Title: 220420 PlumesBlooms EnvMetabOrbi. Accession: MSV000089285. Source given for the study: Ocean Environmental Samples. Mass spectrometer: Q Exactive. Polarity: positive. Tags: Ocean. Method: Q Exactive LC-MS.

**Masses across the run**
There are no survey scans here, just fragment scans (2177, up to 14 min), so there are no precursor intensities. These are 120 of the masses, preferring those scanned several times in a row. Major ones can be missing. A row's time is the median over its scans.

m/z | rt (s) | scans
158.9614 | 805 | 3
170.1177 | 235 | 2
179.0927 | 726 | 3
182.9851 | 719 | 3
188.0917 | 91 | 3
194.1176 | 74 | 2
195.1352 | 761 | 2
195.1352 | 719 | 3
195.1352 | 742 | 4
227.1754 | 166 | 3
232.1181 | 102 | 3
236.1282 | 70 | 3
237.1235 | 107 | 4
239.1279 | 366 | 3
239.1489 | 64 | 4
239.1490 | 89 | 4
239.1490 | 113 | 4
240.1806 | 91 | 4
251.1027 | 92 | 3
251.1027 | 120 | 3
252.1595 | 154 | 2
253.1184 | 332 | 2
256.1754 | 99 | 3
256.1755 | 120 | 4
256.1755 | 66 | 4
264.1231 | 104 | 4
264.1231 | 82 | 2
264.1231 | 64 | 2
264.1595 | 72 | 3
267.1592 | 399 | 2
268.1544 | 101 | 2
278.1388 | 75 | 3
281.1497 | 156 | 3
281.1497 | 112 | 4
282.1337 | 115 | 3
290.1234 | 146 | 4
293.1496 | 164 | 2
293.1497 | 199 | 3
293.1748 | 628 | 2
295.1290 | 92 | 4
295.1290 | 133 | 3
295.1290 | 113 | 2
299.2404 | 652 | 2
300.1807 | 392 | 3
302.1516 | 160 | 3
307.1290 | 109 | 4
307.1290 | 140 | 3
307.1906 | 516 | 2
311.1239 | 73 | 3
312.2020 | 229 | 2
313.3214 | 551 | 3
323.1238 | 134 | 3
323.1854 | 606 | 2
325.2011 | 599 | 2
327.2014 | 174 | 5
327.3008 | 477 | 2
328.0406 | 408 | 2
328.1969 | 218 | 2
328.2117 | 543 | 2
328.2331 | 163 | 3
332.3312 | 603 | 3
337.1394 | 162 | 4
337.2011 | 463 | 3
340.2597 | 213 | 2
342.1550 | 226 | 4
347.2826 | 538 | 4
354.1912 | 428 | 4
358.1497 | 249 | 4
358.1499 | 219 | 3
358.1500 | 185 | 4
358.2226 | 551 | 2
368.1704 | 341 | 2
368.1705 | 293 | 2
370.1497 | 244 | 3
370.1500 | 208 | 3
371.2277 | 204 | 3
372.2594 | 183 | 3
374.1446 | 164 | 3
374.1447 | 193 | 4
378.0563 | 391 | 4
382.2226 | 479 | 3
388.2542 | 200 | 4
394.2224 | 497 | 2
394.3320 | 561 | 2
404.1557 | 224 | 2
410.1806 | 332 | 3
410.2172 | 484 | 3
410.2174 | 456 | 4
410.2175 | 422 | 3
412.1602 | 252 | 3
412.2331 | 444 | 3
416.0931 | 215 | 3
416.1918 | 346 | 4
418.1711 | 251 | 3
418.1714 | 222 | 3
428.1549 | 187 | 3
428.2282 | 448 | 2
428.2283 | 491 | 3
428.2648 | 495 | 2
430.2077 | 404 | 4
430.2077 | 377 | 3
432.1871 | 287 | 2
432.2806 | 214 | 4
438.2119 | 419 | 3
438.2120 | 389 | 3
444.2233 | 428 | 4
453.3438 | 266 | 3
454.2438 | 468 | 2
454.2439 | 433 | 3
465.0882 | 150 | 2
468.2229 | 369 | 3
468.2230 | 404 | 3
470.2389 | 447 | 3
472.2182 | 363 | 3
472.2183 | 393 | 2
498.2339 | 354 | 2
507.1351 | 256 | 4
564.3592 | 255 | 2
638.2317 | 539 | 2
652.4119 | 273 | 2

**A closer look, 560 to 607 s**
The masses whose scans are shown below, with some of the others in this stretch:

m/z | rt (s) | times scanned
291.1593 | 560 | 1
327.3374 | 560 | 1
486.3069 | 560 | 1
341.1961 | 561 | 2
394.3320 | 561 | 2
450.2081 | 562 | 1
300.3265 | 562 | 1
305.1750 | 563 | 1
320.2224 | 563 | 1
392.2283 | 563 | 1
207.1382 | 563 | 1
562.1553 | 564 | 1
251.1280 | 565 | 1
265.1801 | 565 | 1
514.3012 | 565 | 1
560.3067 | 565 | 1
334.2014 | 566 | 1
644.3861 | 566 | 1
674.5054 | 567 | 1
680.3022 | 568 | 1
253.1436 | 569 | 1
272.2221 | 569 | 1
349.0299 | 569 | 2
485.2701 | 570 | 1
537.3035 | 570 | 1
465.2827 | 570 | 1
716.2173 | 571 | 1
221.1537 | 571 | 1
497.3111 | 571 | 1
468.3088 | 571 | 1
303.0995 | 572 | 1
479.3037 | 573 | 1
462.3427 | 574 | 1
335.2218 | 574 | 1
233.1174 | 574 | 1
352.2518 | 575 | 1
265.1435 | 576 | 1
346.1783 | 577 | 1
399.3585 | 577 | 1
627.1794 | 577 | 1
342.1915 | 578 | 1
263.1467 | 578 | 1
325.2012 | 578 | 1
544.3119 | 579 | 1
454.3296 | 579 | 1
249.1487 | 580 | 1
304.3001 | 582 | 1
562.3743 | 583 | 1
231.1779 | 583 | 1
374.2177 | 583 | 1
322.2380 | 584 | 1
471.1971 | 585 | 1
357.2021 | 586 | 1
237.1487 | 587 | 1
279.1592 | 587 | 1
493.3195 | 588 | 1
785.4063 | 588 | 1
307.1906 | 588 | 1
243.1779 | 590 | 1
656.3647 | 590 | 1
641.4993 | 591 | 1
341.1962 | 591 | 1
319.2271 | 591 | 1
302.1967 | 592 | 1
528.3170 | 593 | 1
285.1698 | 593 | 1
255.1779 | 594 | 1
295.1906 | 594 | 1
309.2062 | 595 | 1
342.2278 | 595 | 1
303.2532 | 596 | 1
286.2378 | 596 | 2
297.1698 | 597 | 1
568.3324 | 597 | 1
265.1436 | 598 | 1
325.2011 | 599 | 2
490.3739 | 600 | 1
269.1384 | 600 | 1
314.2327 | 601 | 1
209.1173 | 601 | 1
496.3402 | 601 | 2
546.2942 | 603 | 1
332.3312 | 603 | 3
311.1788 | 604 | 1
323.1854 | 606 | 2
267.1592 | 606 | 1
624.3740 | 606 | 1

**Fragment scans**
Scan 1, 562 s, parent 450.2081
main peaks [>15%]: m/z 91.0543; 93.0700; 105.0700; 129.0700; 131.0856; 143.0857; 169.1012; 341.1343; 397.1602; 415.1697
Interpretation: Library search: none. No formula scored well. By mass alone: 169.1012 C13H13+, 143.0857 C11H11+, 131.0856 C10H11+, 129.0700 C10H9+, 105.0700 C8H9+, 93.0700 C7H9+, 91.0543 C7H7+.

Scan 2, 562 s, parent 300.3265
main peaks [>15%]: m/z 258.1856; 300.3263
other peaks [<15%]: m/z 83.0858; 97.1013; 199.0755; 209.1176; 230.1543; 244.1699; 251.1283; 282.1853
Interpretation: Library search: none. No formula scored well. By mass alone: 97.1013 C7H13+, 83.0858 C6H11+.

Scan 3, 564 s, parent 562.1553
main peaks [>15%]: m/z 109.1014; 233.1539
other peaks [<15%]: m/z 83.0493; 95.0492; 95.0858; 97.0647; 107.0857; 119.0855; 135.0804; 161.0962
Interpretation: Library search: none. Tentative formulas, best first: C26H28NO13+ 0.78. Assuming C26H28NO13+: peaks explained: 233.1539 C15H21O2+, 161.0962 C11H13O+, 135.0804 C9H11O+, 119.0855 C9H11+, 109.1014 C8H13+, 107.0857 C8H11+, 97.0647 C6H9O+, 95.0858 C7H11+, 95.0492 C6H7O+, 83.0493 C5H7O+.

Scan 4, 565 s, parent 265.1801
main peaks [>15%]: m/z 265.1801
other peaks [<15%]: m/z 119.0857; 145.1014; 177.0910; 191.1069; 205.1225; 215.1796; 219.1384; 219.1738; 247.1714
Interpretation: Composition C16H25O3+; not identified further. (p = 0.90).
Annotated peaks:
265.1801: C16H25O3+ (precursor)
219.1738: C15H23O+
219.1384: C14H19O2+
205.1225: C13H17O2+
191.1069: C12H15O2+
177.0910: C11H13O2+
145.1014: C11H13+
119.0857: C9H11+

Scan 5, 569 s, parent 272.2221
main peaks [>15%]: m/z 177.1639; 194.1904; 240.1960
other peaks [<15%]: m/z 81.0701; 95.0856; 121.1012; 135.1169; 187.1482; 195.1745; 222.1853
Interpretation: Composition C15H30NO3+; not identified further. (p = 1.00).
Annotated peaks:
240.1960: C14H26NO2+
222.1853: C14H24NO+
195.1745: C13H23O+
194.1904: C13H24N+
187.1482: C14H19+
177.1639: C13H21+
135.1169: C10H15+
121.1012: C9H13+
95.0856: C7H11+
81.0701: C6H9+

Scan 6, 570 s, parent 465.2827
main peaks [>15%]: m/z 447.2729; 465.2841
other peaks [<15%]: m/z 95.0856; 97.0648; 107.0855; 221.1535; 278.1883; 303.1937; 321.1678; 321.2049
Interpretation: C24H42NaO7+; most likely C24H42O7 as [M+Na]+. No structure assigned. This scan alone may not settle the call. (p = 0.92).
Annotated peaks:
465.2841: C24H42NaO7+ (precursor)
447.2729: C24H40NaO6+
321.1678: C16H26NaO5+
303.1937: C17H28NaO3+
278.1883: C17H26O3+•
221.1535: C14H21O2+
107.0855: C8H11+
97.0648: C6H9O+
95.0856: C7H11+

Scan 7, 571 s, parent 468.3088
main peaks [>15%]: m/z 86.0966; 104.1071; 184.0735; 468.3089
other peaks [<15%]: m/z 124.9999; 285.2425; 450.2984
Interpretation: LPC 14:0, C22H46NO7P, [M+H]+; lysophosphatidylcholine by its class-specific fragments.
Annotated peaks:
468.3089: C22H47NO7P+ (precursor)
450.2984: C22H45NO6P+
184.0735: C5H15NO4P+
124.9999: C2H6O4P+
104.1071: C5H14NO+
86.0966: C5H12N+

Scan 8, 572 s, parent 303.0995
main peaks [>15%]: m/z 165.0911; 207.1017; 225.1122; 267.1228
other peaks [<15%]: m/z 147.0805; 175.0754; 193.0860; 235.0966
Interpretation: C15H20KO4+; most likely C15H20O4 as [M+K]+. No structure assigned. Another ion of the same compound would help confirm this. (p = 0.75).
Annotated peaks:
235.0966: C13H15O4+
225.1122: C12H17O4+
207.1017: C12H15O3+
193.0860: C11H13O3+
175.0754: C11H11O2+
165.0911: C10H13O2+
147.0805: C10H11O+

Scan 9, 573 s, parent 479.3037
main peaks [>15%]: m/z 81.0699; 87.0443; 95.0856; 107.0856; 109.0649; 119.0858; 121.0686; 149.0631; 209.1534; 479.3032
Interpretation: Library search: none. Tentative formulas, best first: C24H47O7S+ 0.83. If right, neutral C24H46O7S, [M+H]+. Assuming C24H47O7S+: fragments: 209.1534 C13H21O2+, 149.0631 C6H13O2S+, 121.0686 C5H13OS+, 119.0858 C9H11+, 109.0649 C7H9O+, 107.0856 C8H11+, 95.0856 C7H11+, 87.0443 C4H7O2+, 81.0699 C6H9+.

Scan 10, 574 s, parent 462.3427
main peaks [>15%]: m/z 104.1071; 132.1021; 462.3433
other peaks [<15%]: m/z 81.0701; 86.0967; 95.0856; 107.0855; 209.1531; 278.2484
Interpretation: Tentatively LDGCC 14:0, CCCCCCCCCCCCCC(=O)OCC(O)COC(OCC[N+](C)(C)C)C(=O)[O-] or a related isomer (C24H47NO7, [M+H]+). (p = 0.64).
Annotated peaks:
462.3433: C24H48NO7+ (precursor)
132.1021: C6H14NO2+
104.1071: C5H14NO+
Candidates for C24H47NO7 [M+H]+, with the chance of each:
LDGCC 14:0, CCCCCCCCCCCCCC(=O)OCC(O)COC(OCC[N+](C)(C)C)C(=O)[O-]: 0.43
something else: 0.57

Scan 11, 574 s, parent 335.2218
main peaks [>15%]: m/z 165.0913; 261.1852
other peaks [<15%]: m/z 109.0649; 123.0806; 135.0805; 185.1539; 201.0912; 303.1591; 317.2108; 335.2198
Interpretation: C20H31O4+; most likely C20H30O4 as [M+H]+. No structure assigned. (p = 0.83).
Annotated peaks:
335.2198: C20H31O4+ (precursor)
317.2108: C20H29O3+
261.1852: C17H25O2+
185.1539: C11H21O2+
165.0913: C10H13O2+
135.0805: C9H11O+
123.0806: C8H11O+
109.0649: C7H9O+

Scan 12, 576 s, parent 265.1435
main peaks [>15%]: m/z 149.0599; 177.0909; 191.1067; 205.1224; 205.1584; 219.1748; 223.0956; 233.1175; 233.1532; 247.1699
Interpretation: Appears at about the same time as scan 8, and together they fit one molecule, C15H20O4, as [M+K]+ there and [M+H]+ here. So this ion is probably C15H21O4+.
Annotated peaks:
233.1175: C14H17O3+
205.1224: C13H17O2+
191.1067: C12H15O2+
177.0909: C11H13O2+
149.0599: C9H9O2+
Candidates for C15H20O4 [M+H]+, with the chance of each:
dimethyl 2-hept-2-ynyl-2-prop-2-ynylpropanedioate, C#CCC(CC#CCCCC)(C(=O)OC)C(=O)OC: 0.05
CCC(C)=CCC1=C(C)C(=O)C(OC)=C(OC)C1=O: 0.05
something else: 0.90

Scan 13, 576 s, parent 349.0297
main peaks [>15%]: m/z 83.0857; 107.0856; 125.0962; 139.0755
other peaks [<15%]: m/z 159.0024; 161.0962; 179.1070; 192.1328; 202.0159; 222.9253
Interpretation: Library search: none. Tentative formulas, best first: C14H14BrN4O2+ 0.31. By mass alone: 139.0755 C8H11O2+, 125.0962 C8H13O+, 107.0856 C8H11+, 83.0857 C6H11+.

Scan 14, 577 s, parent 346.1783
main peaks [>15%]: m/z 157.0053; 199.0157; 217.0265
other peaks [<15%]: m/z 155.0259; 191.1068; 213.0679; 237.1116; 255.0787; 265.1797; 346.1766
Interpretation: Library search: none. No formula scored well.

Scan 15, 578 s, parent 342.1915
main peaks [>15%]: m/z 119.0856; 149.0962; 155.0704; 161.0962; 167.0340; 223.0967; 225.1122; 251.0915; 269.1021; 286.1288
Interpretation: Composition C17H28NO6+; not identified further. (p = 0.97).
Annotated peaks:
286.1288: C13H20NO6+
269.1021: C13H17O6+
225.1122: C12H17O4+
223.0967: C12H15O4+
167.0340: C8H7O4+
161.0962: C11H13O+
155.0704: C8H11O3+
149.0962: C10H13O+
119.0856: C9H11+

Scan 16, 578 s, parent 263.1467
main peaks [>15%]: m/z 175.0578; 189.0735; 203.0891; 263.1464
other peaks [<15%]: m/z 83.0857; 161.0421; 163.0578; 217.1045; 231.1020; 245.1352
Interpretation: C16H23OS+; most likely C16H22OS as [M+H]+. No structure assigned. (p = 0.80).
Annotated peaks:
263.1464: C16H23OS+ (precursor)
245.1352: C16H21S+
217.1045: C14H17S+
203.0891: C13H15S+
189.0735: C12H13S+
175.0578: C11H11S+
163.0578: C10H11S+
161.0421: C10H9S+
83.0857: C6H11+
Candidates for C16H22OS [M+H]+, with the chance of each:
CC1(C)CCCC2(C)c3ccccc3S(=O)CC12 (in silico): 0.11
something else: 0.89

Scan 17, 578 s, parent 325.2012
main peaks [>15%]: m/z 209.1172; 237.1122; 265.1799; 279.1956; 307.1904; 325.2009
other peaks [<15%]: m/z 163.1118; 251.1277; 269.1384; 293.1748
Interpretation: Composition C18H29O5+; not identified further. (p = 0.97).
Annotated peaks:
325.2009: C18H29O5+ (precursor)
307.1904: C18H27O4+
293.1748: C17H25O4+
279.1956: C17H27O3+
269.1384: C14H21O5+
265.1799: C16H25O3+
251.1277: C14H19O4+
237.1122: C13H17O4+
209.1172: C12H17O3+
163.1118: C11H15O+

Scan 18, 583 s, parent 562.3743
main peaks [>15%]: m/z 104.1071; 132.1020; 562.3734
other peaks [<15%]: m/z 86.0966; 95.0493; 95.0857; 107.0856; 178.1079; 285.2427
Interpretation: Tentatively LDGCC 22:6, CCC=CCC=CCC=CCC=CCC=CCC=CCCC(=O)OCC(O)COC(OCC[N+](C)(C)C)C(=O)[O-] or a related isomer (C32H51NO7, [M+H]+). (p = 0.64).
Annotated peaks:
562.3734: C32H52NO7+ (precursor)
285.2427: C17H33O3+
178.1079: C7H16NO4+
132.1020: C6H14NO2+
104.1071: C5H14NO+
86.0966: C5H12N+

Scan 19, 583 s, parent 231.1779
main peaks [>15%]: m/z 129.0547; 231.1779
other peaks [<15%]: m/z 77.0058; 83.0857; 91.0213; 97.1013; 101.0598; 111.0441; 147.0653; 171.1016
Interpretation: Tentative composition C13H27OS+. This spectrum alone may not be enough to confirm it. (p = 0.84).
Annotated peaks:
231.1779: C13H27OS+ (precursor)
97.1013: C7H13+
91.0213: C3H7OS+
83.0857: C6H11+
77.0058: C2H5OS+

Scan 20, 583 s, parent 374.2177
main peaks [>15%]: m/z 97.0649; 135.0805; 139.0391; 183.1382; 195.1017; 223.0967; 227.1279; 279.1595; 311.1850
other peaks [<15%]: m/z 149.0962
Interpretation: C18H32NO7+; most likely C18H28O7 as [M+NH4]+. No structure assigned. (p = 0.86).
Annotated peaks:
311.1850: C17H27O5+
279.1595: C16H23O4+
227.1279: C12H19O4+
195.1017: C11H15O3+
183.1382: C11H19O2+
149.0962: C10H13O+
139.0391: C7H7O3+
135.0805: C9H11O+
97.0649: C6H9O+

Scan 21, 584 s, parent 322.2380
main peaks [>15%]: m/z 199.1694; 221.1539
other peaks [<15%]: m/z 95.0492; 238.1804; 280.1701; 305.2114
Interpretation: Tentative composition C19H32NO3+. (p = 0.80).
Annotated peaks:
238.1804: C14H24NO2+
221.1539: C14H21O2+
199.1694: C12H23O2+
95.0492: C6H7O+

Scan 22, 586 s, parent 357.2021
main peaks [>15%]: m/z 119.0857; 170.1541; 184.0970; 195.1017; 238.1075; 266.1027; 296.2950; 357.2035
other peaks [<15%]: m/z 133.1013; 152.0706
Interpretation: Tentative composition C17H29N2O6+. This spectrum alone may not be enough to confirm it. (p = 0.54).
Annotated peaks:
357.2035: C17H29N2O6+ (precursor)
238.1075: C12H16NO4+
195.1017: C11H15O3+
184.0970: C9H14NO3+
170.1541: C10H20NO+
152.0706: C8H10NO2+
133.1013: C10H13+
119.0857: C9H11+

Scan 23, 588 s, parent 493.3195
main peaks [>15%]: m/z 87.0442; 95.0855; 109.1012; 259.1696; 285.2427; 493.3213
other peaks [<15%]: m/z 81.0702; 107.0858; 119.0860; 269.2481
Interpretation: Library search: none. Tentative formulas, best first: C25H49O7S+ 0.26. By mass alone: 119.0860 C9H11+, 109.1012 C8H13+, 107.0858 C8H11+, 95.0855 C7H11+, 87.0442 C4H7O2+, 81.0702 C6H9+.

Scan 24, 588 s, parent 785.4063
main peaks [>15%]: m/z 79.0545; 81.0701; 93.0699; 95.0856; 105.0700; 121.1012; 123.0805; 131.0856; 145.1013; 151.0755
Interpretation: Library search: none. No formula scored well. By mass alone: 151.0755 C9H11O2+, 145.1013 C11H13+, 131.0856 C10H11+, 123.0805 C8H11O+, 121.1012 C9H13+, 105.0700 C8H9+, 95.0856 C7H11+, 93.0699 C7H9+, 81.0701 C6H9+, 79.0545 C6H7+.

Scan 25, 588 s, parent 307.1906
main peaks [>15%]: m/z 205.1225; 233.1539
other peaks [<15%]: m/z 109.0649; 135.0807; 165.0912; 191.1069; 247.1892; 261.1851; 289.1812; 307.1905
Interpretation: Composition C18H27O4+; not identified further. (p = 1.00).
Annotated peaks:
307.1905: C18H27O4+ (precursor)
261.1851: C17H25O2+
233.1539: C15H21O2+
205.1225: C13H17O2+
191.1069: C12H15O2+
165.0912: C10H13O2+
135.0807: C9H11O+
109.0649: C7H9O+

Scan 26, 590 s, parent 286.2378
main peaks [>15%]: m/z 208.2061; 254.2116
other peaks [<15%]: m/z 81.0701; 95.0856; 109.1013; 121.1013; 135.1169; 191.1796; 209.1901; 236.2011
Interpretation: Composition C16H32NO3+; not identified further. (p = 1.00).
Annotated peaks:
254.2116: C15H28NO2+
236.2011: C15H26NO+
209.1901: C14H25O+
208.2061: C14H26N+
191.1796: C14H23+
135.1169: C10H15+
121.1013: C9H13+
109.1013: C8H13+
95.0856: C7H11+
81.0701: C6H9+

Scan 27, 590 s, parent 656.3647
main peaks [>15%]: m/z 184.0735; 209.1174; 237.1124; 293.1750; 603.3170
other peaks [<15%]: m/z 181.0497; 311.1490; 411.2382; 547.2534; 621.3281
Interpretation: Tentative composition C33H54NO12+. (p = 0.53).
Annotated peaks:
621.3281: C33H49O11+
603.3170: C33H47O10+
411.2382: C22H35O7+
311.1490: C16H23O6+
293.1750: C17H25O4+
237.1124: C13H17O4+
209.1174: C12H17O3+
181.0497: C9H9O4+

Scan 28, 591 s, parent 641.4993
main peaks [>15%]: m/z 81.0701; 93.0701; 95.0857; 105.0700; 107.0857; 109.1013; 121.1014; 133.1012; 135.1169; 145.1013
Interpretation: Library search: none. No formula scored well. By mass alone: 145.1013 C11H13+, 135.1169 C10H15+, 133.1012 C10H13+, 121.1014 C9H13+, 109.1013 C8H13+, 107.0857 C8H11+, 105.0700 C8H9+, 95.0857 C7H11+, 93.0701 C7H9+, 81.0701 C6H9+.

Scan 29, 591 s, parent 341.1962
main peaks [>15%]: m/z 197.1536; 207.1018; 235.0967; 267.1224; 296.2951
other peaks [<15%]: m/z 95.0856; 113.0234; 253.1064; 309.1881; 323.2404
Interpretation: Composition C18H29O6+; not identified further. This scan alone may not settle the call.

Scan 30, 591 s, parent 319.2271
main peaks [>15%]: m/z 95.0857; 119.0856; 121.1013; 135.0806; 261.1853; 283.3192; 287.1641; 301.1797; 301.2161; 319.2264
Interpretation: C20H31O3+; most likely C20H30O3 as [M+H]+. No structure assigned. (p = 0.84).
Annotated peaks:
319.2264: C20H31O3+ (precursor)
301.2161: C20H29O2+
261.1853: C17H25O2+
135.0806: C9H11O+
121.1013: C9H13+
119.0856: C9H11+
95.0857: C7H11+
Candidates for C20H30O3 [M+H]+, with the chance of each:
Steviol, C=C1CC23CCC4C(C)(C(=O)O)CCCC4(C)C2CCC1(O)C3: 0.16
7alpha-Hydroxykaur-16-en-19-oic acid, C=C1CC23CC1CCC2C1(C)CCCC(C)(C(=O)O)C1CC3O: 0.10
C=CC1(C)C=C2CCC3C(C)(C(=O)O)CCCC3(C)C2CC1O: 0.05
something else: 0.69

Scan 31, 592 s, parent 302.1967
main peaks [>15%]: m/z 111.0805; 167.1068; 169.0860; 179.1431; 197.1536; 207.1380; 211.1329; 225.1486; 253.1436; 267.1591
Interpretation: Composition C15H28NO5+; not identified further. (p = 1.00).
Annotated peaks:
267.1591: C15H23O4+
253.1436: C14H21O4+
225.1486: C13H21O3+
211.1329: C12H19O3+
207.1380: C13H19O2+
197.1536: C12H21O2+
179.1431: C12H19O+
169.0860: C9H13O3+
167.1068: C10H15O2+
111.0805: C7H11O+

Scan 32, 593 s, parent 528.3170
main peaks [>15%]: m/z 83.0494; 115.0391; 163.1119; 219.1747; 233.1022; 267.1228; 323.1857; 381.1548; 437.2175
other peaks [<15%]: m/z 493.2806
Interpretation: C27H46NO9+; most likely C27H42O9 as [M+NH4]+. No structure assigned. This scan alone may not settle the call. (p = 0.84).
Annotated peaks:
493.2806: C27H41O8+
323.1857: C18H27O5+
267.1228: C14H19O5+
233.1022: C10H17O6+
219.1747: C15H23O+
163.1119: C11H15O+
115.0391: C5H7O3+
83.0494: C5H7O+

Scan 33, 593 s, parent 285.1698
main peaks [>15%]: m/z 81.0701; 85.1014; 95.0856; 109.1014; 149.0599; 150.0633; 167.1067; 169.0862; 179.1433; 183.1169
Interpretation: C15H25O5+; most likely C15H24O5 as [M+H]+. No structure assigned. (p = 0.77).
Annotated peaks:
183.1169: C14H15+
179.1433: C12H19O+
169.0862: C9H13O3+
167.1067: C10H15O2+
149.0599: C9H9O2+
109.1014: C8H13+
95.0856: C7H11+
85.1014: C6H13+
81.0701: C6H9+

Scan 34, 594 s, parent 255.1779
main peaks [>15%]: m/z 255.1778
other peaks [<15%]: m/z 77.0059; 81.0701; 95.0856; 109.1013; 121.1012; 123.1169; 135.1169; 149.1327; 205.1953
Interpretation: Tentative composition C15H27OS+. (p = 0.76).
Annotated peaks:
255.1778: C15H27OS+ (precursor)
205.1953: C15H25+
149.1327: C11H17+
135.1169: C10H15+
123.1169: C9H15+
121.1012: C9H13+
109.1013: C8H13+
95.0856: C7H11+
81.0701: C6H9+
77.0059: C2H5OS+

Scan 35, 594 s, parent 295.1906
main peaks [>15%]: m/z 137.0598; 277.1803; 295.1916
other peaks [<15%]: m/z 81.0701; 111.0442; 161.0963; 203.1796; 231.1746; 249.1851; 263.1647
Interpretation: Composition C17H27O4+; not identified further. (p = 0.99).
Annotated peaks:
295.1916: C17H27O4+ (precursor)
277.1803: C17H25O3+
263.1647: C16H23O3+
249.1851: C16H25O2+
231.1746: C16H23O+
203.1796: C15H23+
161.0963: C11H13O+
137.0598: C8H9O2+
111.0442: C6H7O2+
81.0701: C6H9+

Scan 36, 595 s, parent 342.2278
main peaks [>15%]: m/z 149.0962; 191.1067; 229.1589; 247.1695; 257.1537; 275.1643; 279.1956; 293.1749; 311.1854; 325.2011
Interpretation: C18H32NO5+; most likely C18H28O5 as [M+NH4]+. No structure assigned. (p = 0.99).
Annotated peaks:
325.2011: C18H29O5+
311.1854: C17H27O5+
293.1749: C17H25O4+
279.1956: C17H27O3+
275.1643: C17H23O3+
257.1537: C17H21O2+
247.1695: C16H23O2+
229.1589: C16H21O+
149.0962: C10H13O+

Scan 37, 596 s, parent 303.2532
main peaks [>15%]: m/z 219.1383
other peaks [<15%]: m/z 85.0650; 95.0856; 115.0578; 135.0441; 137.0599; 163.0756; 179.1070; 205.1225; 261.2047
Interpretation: C17H35O4+; most likely C17H34O4 as [M+H]+. No structure assigned. Some main peaks are unassigned, so the spectrum may be mixed.

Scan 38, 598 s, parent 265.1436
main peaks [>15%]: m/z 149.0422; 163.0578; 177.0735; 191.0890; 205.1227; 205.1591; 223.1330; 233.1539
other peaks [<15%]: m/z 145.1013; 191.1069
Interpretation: Tentative composition C15H21O4+.

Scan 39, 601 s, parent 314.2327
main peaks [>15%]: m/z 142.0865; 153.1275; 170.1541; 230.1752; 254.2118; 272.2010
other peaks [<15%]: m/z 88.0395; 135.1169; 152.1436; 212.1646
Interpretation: Tentative composition C17H32NO4+. (p = 0.90).
Annotated peaks:
254.2118: C15H28NO2+
230.1752: C12H24NO3+
212.1646: C12H22NO2+
170.1541: C10H20NO+
153.1275: C10H17O+
152.1436: C10H18N+
142.0865: C7H12NO2+
135.1169: C10H15+
88.0395: C3H6NO2+

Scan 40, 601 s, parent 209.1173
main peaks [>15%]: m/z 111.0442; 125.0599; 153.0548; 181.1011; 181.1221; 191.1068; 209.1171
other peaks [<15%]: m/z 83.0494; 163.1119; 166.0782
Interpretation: C12H17O3+; most likely C12H16O3 as [M+H]+. No structure assigned. (p = 0.79).
Annotated peaks:
209.1171: C12H17O3+ (precursor)
191.1068: C12H15O2+
181.1221: C11H17O2+
163.1119: C11H15O+
153.0548: C8H9O3+
125.0599: C7H9O2+
111.0442: C6H7O2+
83.0494: C5H7O+

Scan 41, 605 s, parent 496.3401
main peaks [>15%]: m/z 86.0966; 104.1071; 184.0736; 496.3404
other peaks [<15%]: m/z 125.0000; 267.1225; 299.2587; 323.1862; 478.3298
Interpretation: lysophosphatidylcholine; LPC 16:0; C24H50NO7P; [M+H]+.
Annotated peaks:
496.3404: C24H51NO7P+ (precursor)
478.3298: C24H49NO6P+
184.0736: C5H15NO4P+
125.0000: C2H6O4P+
104.1071: C5H14NO+
86.0966: C5H12N+

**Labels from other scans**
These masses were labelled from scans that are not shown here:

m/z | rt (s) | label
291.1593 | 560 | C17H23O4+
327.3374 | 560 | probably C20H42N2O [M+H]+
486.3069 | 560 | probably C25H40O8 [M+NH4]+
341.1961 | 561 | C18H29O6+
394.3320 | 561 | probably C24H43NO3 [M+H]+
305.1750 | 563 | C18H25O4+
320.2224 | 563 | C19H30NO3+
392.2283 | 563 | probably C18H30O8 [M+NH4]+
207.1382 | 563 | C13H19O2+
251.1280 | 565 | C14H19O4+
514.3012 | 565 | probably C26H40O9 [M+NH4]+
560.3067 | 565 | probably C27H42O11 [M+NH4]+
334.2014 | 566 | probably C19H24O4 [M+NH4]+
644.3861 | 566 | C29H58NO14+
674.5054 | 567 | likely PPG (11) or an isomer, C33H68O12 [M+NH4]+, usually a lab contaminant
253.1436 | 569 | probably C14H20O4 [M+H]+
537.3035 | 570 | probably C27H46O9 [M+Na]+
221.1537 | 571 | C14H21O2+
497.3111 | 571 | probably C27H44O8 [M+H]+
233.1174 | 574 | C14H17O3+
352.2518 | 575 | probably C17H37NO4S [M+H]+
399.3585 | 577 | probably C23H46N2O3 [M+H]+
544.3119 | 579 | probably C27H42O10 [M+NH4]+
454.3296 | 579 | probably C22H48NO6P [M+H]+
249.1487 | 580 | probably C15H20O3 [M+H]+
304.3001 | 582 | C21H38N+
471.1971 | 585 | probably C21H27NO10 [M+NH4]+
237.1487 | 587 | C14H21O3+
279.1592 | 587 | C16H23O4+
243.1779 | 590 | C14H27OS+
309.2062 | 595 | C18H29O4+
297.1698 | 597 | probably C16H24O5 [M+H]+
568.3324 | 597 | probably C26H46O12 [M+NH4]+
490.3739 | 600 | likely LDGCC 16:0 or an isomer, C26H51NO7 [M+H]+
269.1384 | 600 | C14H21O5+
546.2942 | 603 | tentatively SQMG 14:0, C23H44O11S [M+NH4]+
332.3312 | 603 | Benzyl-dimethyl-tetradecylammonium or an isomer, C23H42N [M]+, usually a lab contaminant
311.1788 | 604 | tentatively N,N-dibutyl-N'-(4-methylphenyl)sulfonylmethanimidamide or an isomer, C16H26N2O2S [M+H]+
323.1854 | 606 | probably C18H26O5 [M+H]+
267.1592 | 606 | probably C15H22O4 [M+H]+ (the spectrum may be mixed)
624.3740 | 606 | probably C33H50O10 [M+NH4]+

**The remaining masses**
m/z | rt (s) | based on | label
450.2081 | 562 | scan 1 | unknown
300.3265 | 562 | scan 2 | unknown
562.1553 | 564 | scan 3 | unknown
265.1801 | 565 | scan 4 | C16H25O3+
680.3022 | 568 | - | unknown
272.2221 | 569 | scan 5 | C15H30NO3+
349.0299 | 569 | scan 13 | unknown
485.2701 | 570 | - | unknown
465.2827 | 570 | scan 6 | probably C24H42O7 [M+Na]+
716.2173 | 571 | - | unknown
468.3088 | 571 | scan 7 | LPC 14:0, C22H46NO7P [M+H]+
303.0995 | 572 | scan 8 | probably C15H20O4 [M+K]+
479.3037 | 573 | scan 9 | unknown
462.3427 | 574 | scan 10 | tentatively LDGCC 14:0 or an isomer, C24H47NO7 [M+H]+
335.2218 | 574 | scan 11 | probably C20H30O4 [M+H]+
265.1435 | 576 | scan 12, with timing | probably [M+H]+ of the molecule that gives 303.0995 (C15H20O4)
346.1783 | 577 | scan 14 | unknown
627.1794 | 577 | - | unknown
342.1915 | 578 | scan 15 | C17H28NO6+
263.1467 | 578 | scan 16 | probably C16H22OS [M+H]+
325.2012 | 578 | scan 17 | C18H29O5+
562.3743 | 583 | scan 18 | tentatively LDGCC 22:6 or an isomer, C32H51NO7 [M+H]+
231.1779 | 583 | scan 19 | tentatively C13H27OS+
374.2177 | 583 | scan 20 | probably C18H28O7 [M+NH4]+
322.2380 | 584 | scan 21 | tentatively C19H32NO3+
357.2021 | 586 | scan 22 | tentatively C17H29N2O6+
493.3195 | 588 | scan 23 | unknown
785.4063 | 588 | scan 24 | unknown
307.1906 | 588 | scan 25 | C18H27O4+
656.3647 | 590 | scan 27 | tentatively C33H54NO12+
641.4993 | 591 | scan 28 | unknown
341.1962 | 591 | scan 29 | probably C18H29O6+
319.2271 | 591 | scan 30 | probably C20H30O3 [M+H]+
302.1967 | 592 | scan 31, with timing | probably [M+NH4]+ of the molecule that gives 285.1698 (C15H24O5)
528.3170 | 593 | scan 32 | probably C27H42O9 [M+NH4]+
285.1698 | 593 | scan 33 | probably C15H24O5 [M+H]+
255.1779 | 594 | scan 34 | tentatively C15H27OS+
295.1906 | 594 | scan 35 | C17H27O4+
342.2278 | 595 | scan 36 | probably C18H28O5 [M+NH4]+
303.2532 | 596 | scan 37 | probably C17H34O4 [M+H]+ (the spectrum may be mixed)
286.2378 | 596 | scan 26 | C16H32NO3+
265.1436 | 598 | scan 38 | tentatively C15H21O4+
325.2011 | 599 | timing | probably [M+H]+ of the molecule that gives 342.2278 (C18H28O5)
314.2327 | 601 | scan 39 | tentatively C17H32NO4+
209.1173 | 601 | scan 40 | probably C12H16O3 [M+H]+
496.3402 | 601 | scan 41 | LPC 16:0, C24H50NO7P [M+H]+

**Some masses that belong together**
- At 572 s, 2 masses probably come from one molecule, C15H20O4: 303.0995 [M+K]+ and 265.1435 [M+H]+.
- At 593 s, 2 masses probably come from one molecule, C15H24O5: 285.1698 [M+H]+ and 302.1967 [M+NH4]+.
- At 595 s, 2 masses probably come from one molecule, C18H28O5: 342.2278 [M+NH4]+ and 325.2011 [M+H]+.